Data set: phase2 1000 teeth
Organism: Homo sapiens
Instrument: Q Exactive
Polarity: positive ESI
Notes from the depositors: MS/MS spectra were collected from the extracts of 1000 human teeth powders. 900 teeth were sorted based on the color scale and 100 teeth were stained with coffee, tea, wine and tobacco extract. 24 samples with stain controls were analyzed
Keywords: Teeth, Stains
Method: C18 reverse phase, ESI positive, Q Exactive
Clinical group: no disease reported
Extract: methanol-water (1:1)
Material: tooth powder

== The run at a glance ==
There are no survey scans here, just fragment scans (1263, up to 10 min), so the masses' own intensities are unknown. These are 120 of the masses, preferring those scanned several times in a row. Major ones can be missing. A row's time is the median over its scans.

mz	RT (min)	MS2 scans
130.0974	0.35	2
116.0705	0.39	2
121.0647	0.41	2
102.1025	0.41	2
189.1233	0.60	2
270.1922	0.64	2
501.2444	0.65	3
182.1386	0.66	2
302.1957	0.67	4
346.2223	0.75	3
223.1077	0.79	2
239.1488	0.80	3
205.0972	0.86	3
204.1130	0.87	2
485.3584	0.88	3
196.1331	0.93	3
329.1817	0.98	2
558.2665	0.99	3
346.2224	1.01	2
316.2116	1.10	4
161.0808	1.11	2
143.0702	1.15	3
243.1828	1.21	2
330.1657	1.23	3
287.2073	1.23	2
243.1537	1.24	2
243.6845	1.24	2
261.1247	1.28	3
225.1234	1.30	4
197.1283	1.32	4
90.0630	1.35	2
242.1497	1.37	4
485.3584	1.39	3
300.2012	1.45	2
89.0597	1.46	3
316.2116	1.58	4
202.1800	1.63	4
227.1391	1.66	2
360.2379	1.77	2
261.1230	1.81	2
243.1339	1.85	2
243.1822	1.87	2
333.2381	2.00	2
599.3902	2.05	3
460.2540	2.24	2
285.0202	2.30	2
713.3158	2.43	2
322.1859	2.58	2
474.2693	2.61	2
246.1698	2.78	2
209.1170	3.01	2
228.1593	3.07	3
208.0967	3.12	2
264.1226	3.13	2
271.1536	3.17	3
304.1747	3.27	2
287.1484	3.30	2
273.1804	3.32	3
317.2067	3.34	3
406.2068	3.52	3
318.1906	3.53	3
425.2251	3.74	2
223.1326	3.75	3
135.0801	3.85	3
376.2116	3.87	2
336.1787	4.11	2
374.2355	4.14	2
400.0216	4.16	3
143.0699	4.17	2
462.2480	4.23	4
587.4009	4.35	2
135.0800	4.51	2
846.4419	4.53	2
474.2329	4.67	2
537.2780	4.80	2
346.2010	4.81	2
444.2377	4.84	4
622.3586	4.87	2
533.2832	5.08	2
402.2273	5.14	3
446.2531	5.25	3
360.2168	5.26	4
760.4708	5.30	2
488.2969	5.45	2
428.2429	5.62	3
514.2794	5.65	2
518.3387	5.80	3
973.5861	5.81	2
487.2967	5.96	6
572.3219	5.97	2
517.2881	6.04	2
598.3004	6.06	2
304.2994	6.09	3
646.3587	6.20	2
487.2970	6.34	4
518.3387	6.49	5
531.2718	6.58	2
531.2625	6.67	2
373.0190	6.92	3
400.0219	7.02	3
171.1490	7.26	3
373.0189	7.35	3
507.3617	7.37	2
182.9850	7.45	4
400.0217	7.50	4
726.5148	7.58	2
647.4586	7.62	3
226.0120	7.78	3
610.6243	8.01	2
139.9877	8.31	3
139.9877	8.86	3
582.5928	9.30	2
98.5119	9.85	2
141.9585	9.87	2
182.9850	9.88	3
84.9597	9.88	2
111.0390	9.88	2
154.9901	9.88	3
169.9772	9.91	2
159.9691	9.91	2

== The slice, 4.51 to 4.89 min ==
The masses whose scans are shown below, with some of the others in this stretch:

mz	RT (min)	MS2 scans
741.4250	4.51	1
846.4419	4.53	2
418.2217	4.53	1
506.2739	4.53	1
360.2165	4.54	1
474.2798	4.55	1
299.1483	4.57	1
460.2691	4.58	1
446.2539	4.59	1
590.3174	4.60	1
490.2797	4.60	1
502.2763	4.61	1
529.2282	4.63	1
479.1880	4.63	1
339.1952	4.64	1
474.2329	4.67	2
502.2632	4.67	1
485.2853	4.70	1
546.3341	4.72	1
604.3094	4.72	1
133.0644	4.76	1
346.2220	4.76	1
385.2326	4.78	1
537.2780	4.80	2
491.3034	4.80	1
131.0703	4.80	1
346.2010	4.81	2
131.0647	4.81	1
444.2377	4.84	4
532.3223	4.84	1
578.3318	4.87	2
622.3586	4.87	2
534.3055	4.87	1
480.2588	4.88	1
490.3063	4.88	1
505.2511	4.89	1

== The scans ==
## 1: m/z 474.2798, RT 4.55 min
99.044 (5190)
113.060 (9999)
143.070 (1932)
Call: By mass alone: 143.070 C7H11O3+, 113.060 C6H9O2+, 99.044 C5H7O2+. Tentative formulas, best first: C22H40N3O8+ 0.40.

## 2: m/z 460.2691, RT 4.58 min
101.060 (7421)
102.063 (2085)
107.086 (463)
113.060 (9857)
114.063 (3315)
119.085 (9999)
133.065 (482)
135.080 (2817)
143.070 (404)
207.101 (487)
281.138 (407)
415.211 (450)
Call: Tentatively N=C(N)c1ccc(OCCCC2CCN(CCCOc3ccc(C(=N)N)cc3)CC2)cc1 (C25H35N5O2, [M+Na]+). This scan alone may not settle the call. (p = 0.51).
Assigned peaks:
- m/z 101.060 C5H9O2+
- m/z 107.086 C8H11+
- m/z 113.060 C6H9O2+
- m/z 119.085 C9H11+
- m/z 133.065 C9H9O+
- m/z 135.080 C9H11O+
- m/z 281.138 C14H18N4NaO+
- m/z 415.211 C23H28N4NaO2+ (loss of C2H7N)
Chance of each structure for C25H35N5O2 [M+Na]+:
- N=C(N)c1ccc(OCCCC2CCN(CCCOc3ccc(C(=N)N)cc3)CC2)cc1 0.51
- other 0.49

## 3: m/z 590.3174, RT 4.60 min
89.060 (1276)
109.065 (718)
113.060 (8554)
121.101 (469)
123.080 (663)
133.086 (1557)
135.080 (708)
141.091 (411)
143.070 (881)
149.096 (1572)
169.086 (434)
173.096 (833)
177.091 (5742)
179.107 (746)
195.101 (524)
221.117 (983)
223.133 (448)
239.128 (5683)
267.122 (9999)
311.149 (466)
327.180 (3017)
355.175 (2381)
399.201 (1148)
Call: Likely formula C28H44O12 ([M+NH4]+, ion C28H48NO12+). (p = 0.83).
Assigned peaks:
- m/z 89.060 C4H9O2+
- m/z 109.065 C7H9O+
- m/z 113.060 C6H9O2+
- m/z 121.101 C9H13+
- m/z 123.080 C8H11O+
- m/z 133.086 C6H13O3+
- m/z 135.080 C9H11O+
- m/z 141.091 C8H13O2+
- m/z 143.070 C7H11O3+
- m/z 149.096 C10H13O+
- m/z 169.086 C9H13O3+
- m/z 173.096 C12H13O+
- m/z 177.091 C11H13O2+
- m/z 179.107 C11H15O2+
- m/z 195.101 C11H15O3+
- m/z 221.117 C13H17O3+
- m/z 223.133 C13H19O3+
- m/z 239.128 C13H19O4+
- m/z 267.122 C14H19O5+
- m/z 311.149 C16H23O6+
- m/z 327.180 C17H27O6+
- m/z 355.175 C18H27O7+
- m/z 399.201 C20H31O8+

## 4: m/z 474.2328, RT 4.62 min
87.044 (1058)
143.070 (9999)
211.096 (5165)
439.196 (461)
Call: Likely formula C22H32O10 ([M+NH4]+, ion C22H36NO10+). (p = 0.97). Class: Carboxylic acids and derivatives.
Assigned peaks:
- m/z 87.044 C4H7O2+
- m/z 143.070 C7H11O3+
- m/z 211.096 C11H15O4+
- m/z 439.196 C22H31O9+ (loss of H2O + NH3)
Chance of each structure for C22H32O10 [M+NH4]+:
- C=C(C)C(=O)OCC(O)COC(=O)C1CCCCC1C(=O)OCC(O)COC(=O)C(=C)C 0.17
- C=C(C)C(=O)OCC(O)COC(=O)C1CCC(C(=O)OCC(O)COC(=O)C(=C)C)CC1 0.12
- C=C(C)C(=O)OCC(O)COC(=O)C(=C)CC(C)(C)C(=O)OCC(O)COC(=O)C(=C)C 0.09
- other 0.62

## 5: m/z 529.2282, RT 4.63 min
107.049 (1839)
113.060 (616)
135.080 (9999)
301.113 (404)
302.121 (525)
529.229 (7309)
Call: Tentative formulas, best first: C25H37O12+ 0.85. The first would be C25H36O12 as [M+H]+. Assuming C25H37O12+: fragments: 301.113 C10H21O10+, 135.080 C9H11O+, 113.060 C6H9O2+, 107.049 C7H7O+.

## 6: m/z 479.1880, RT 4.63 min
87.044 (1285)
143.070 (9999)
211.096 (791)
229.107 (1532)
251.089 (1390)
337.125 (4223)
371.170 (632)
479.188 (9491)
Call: Comes out with scan 4, and the two masses fit one molecule, C22H32O10, as [M+NH4]+ there and [M+Na]+ here. So this ion is probably C22H32NaO10+.
Assigned peaks:
- m/z 87.044 C4H7O2+
- m/z 143.070 C7H11O3+
- m/z 211.096 C11H15O4+
- m/z 229.107 C11H17O5+
- m/z 251.089 C11H16NaO5+
- m/z 337.125 C15H22NaO7+
- m/z 371.170 C18H27O8+
- m/z 479.188 precursor
Chance of each structure for C22H32O10 [M+Na]+:
- C=C(C)C(=O)OCC(O)COC(=O)C1CCCCC1C(=O)OCC(O)COC(=O)C(=C)C 0.08
- C=C(C)C(=O)OCC(O)COC(=O)C1CCC(C(=O)OCC(O)COC(=O)C(=C)C)CC1 0.04
- C=C(C)C(=O)OCC(O)COC(=O)C(=C)CC(C)(C)C(=O)OCC(O)COC(=O)C(=C)C 0.03
- other 0.85

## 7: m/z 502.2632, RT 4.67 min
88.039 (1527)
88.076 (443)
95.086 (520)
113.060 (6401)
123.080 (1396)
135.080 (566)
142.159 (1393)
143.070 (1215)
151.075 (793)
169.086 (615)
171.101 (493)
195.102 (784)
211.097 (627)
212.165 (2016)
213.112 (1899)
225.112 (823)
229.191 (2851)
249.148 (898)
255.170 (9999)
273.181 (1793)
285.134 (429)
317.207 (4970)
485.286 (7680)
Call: By mass alone: 143.070 C7H11O3+, 142.159 C9H20N+, 135.080 C9H11O+, 123.080 C8H11O+, 113.060 C6H9O2+, 95.086 C7H11+, 88.039 C3H6NO2+.

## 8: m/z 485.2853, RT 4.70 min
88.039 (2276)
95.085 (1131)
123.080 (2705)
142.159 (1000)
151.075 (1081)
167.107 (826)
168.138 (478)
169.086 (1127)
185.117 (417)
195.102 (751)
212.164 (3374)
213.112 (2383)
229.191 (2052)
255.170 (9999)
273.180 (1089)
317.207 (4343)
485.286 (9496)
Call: Best ion formula, uncertain: C24H41N2O8+. (p = 0.65).
Assigned peaks:
- m/z 88.039 C3H6NO2+
- m/z 95.085 C7H11+
- m/z 123.080 C8H11O+
- m/z 142.159 C9H20N+
- m/z 151.075 C9H11O2+
- m/z 167.107 C10H15O2+
- m/z 168.138 C10H18NO+
- m/z 169.086 C9H13O3+
- m/z 185.117 C10H17O3+
- m/z 195.102 C11H15O3+
- m/z 212.164 C12H22NO2+
- m/z 213.112 C11H17O4+
- m/z 229.191 C12H25N2O2+
- m/z 255.170 C13H23N2O3+
- m/z 273.180 C13H25N2O4+
- m/z 317.207 C15H29N2O5+
- m/z 485.286 precursor

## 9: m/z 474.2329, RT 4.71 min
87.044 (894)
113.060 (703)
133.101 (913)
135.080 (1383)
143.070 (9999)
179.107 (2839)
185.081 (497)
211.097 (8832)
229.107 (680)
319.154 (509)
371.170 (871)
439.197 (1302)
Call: Likely formula C22H32O10 ([M+NH4]+, ion C22H36NO10+). (p = 0.96). Class: Carboxylic acids and derivatives.
Assigned peaks:
- m/z 87.044 C4H7O2+
- m/z 113.060 C6H9O2+
- m/z 133.101 C10H13+
- m/z 135.080 C9H11O+
- m/z 143.070 C7H11O3+
- m/z 179.107 C11H15O2+
- m/z 185.081 C9H13O4+
- m/z 211.097 C11H15O4+
- m/z 229.107 C11H17O5+
- m/z 371.170 C18H27O8+
- m/z 439.197 C22H31O9+ (loss of H2O + NH3)
Chance of each structure for C22H32O10 [M+NH4]+:
- C=C(C)C(=O)OCC(O)COC(=O)C1CCCCC1C(=O)OCC(O)COC(=O)C(=C)C 0.17
- C=C(C)C(=O)OCC(O)COC(=O)C1CCC(C(=O)OCC(O)COC(=O)C(=C)C)CC1 0.12
- C=C(C)C(=O)OCC(O)COC(=O)C(=C)CC(C)(C)C(=O)OCC(O)COC(=O)C(=C)C 0.09
- other 0.62

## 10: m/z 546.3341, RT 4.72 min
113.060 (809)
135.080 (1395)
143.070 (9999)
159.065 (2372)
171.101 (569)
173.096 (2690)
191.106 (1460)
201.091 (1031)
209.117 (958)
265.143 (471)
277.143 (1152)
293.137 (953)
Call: By mass alone: 171.101 C9H15O3+, 143.070 C7H11O3+, 135.080 C9H11O+, 113.060 C6H9O2+. Tentative formulas, best first: C31H49NO5P+ 0.25.

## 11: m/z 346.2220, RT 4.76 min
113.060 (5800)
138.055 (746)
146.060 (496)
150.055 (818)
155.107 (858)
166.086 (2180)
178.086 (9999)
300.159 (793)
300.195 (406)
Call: Ion formula C17H32NO6+; adduct and structure open. This scan alone may not settle the call. (p = 0.92).
Assigned peaks:
- m/z 113.060 C6H9O2+
- m/z 150.055 C8H8NO2+
- m/z 155.107 C9H15O2+
- m/z 166.086 C9H12NO2+
- m/z 178.086 C10H12NO2+

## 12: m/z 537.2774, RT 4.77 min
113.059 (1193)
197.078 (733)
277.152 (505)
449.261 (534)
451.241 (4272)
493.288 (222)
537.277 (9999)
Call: Likely formula C25H42N2O9 ([M+Na]+, ion C25H42N2NaO9+). (p = 0.94).
Assigned peaks:
- m/z 113.059 C6H9O2+
- m/z 197.078 C8H14NaO4+
- m/z 277.152 C13H22N2NaO3+
- m/z 449.261 C22H38N2NaO6+ (loss of C3H4O3)
- m/z 451.241 C21H36N2NaO7+ (loss of C4H6O2)
- m/z 493.288 C24H42N2NaO7+ (loss of CO2)
- m/z 537.277 precursor

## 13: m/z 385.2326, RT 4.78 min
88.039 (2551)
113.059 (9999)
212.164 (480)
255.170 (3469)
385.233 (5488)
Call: Tentatively C=C(C)C(=O)OCCOC(=O)NC1CC(C)(C)CC(C)(CNC(=O)OC)C1 or a related isomer (C19H32N2O6, [M+H]+). (p = 0.51).
Assigned peaks:
- m/z 88.039 C3H6NO2+
- m/z 113.059 C6H9O2+
- m/z 212.164 C12H22NO2+
- m/z 255.170 C13H23N2O3+
- m/z 385.233 precursor
Chance of each structure for C19H32N2O6 [M+H]+:
- C=C(C)C(=O)OCCOC(=O)NC1CC(C)(C)CC(C)(CNC(=O)OC)C1 0.41
- C=C(C)C(=O)OCCOC(=O)NCC1(C)CC(NC(=O)OC)CC(C)(C)C1 (in silico) 0.08
- other 0.51

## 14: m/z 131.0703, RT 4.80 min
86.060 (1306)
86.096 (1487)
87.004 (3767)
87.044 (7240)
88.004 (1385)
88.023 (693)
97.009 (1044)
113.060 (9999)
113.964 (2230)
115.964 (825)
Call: Precursor loses H2O to 113.060. By mass alone: 113.060 C6H9O2+, 87.044 C4H7O2+, 86.060 C4H8NO+.

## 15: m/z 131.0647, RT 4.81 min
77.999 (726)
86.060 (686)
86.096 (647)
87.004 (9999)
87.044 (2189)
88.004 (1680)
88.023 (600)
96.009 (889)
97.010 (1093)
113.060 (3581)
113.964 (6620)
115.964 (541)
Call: Unassigned.

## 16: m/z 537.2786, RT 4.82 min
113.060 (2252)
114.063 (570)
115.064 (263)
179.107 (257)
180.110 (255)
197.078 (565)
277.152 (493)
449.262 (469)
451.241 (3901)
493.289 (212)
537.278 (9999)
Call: Likely formula C25H42N2O9 ([M+Na]+, ion C25H42N2NaO9+). (p = 0.93).
Assigned peaks:
- m/z 113.060 C6H9O2+
- m/z 179.107 C11H15O2+
- m/z 197.078 C8H14NaO4+
- m/z 277.152 C13H22N2NaO3+
- m/z 449.262 C22H38N2NaO6+ (loss of C3H4O3)
- m/z 451.241 C21H36N2NaO7+ (loss of C4H6O2)
- m/z 493.289 C24H42N2NaO7+ (loss of CO2)
- m/z 537.278 precursor

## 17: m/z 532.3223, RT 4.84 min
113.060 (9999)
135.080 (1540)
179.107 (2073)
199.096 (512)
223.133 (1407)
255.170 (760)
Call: Elutes with scan 12, and the two masses fit one molecule, C25H42N2O9, as [M+Na]+ there and [M+NH4]+ here. So this ion is probably C25H46N3O9+.
Assigned peaks:
- m/z 113.060 C6H9O2+
- m/z 135.080 C9H11O+
- m/z 179.107 C11H15O2+
- m/z 199.096 C10H15O4+
- m/z 223.133 C13H19O3+
- m/z 255.170 C13H23N2O3+

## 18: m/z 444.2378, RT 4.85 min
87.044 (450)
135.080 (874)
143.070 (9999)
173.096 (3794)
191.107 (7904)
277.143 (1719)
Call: Ion formula C25H34NO6+; adduct and structure open. (p = 1.00). Class: Benzene and substituted derivatives.
Assigned peaks:
- m/z 87.044 C4H7O2+
- m/z 135.080 C9H11O+
- m/z 143.070 C7H11O3+
- m/z 173.096 C12H13O+
- m/z 191.107 C12H15O2+
- m/z 277.143 C16H21O4+

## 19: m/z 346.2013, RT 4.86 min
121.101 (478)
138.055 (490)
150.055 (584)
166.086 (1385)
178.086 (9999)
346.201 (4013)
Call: Ion formula C20H28NO4+; adduct and structure open. (p = 1.00). Class: Benzene and substituted derivatives.
Assigned peaks:
- m/z 121.101 C9H13+
- m/z 138.055 C7H8NO2+
- m/z 150.055 C8H8NO2+
- m/z 166.086 C9H12NO2+
- m/z 178.086 C10H12NO2+
- m/z 346.201 precursor

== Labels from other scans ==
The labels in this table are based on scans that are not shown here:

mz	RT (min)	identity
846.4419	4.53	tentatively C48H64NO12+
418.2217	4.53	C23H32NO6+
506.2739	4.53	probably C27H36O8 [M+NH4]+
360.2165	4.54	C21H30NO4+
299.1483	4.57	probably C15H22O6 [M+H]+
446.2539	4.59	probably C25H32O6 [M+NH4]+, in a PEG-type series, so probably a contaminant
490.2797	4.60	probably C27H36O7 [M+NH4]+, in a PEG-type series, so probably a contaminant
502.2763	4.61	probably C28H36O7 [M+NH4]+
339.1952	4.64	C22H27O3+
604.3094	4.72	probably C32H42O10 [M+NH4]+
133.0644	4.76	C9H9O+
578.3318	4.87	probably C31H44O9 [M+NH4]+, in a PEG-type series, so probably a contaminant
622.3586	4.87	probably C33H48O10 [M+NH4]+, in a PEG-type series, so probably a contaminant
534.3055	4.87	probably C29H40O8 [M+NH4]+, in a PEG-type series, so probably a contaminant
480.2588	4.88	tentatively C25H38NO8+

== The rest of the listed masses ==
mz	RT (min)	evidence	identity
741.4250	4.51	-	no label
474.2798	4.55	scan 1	no label
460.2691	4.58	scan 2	tentatively N=C(N)c1ccc(OCCCC2CCN(CCCOc3ccc(C(=N)N)cc3)CC2)cc1, C25H35N5O2 [M+Na]+
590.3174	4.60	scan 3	probably C28H44O12 [M+NH4]+
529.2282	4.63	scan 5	no label
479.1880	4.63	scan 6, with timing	probably [M+Na]+ of the molecule that gives 474.2329 (C22H32O10)
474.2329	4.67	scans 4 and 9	probably C22H32O10 [M+NH4]+
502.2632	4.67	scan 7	no label
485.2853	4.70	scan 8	tentatively C24H41N2O8+
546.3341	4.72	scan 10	no label
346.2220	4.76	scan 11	probably C17H32NO6+
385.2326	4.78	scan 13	tentatively C=C(C)C(=O)OCCOC(=O)NC1CC(C)(C)CC(C)(CNC(=O)OC)C1 or an isomer, C19H32N2O6 [M+H]+, usually a lab contaminant
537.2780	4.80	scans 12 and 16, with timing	probably [M+Na]+ of the molecule that gives 532.3223 (C25H42N2O9)
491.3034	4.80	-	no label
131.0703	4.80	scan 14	no label
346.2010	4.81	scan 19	C20H28NO4+
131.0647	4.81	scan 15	no label
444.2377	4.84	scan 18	C25H34NO6+
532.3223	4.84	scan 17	probably C25H42N2O9 [M+NH4]+
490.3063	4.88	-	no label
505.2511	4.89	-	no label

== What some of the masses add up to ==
- At 4.67 min, 2 masses probably come from one molecule, C22H32O10: 474.2329 [M+NH4]+ and 479.1880 [M+Na]+.
- At 4.84 min, 2 masses probably come from one molecule, C25H42N2O9: 532.3223 [M+NH4]+ and 537.2780 [M+Na]+.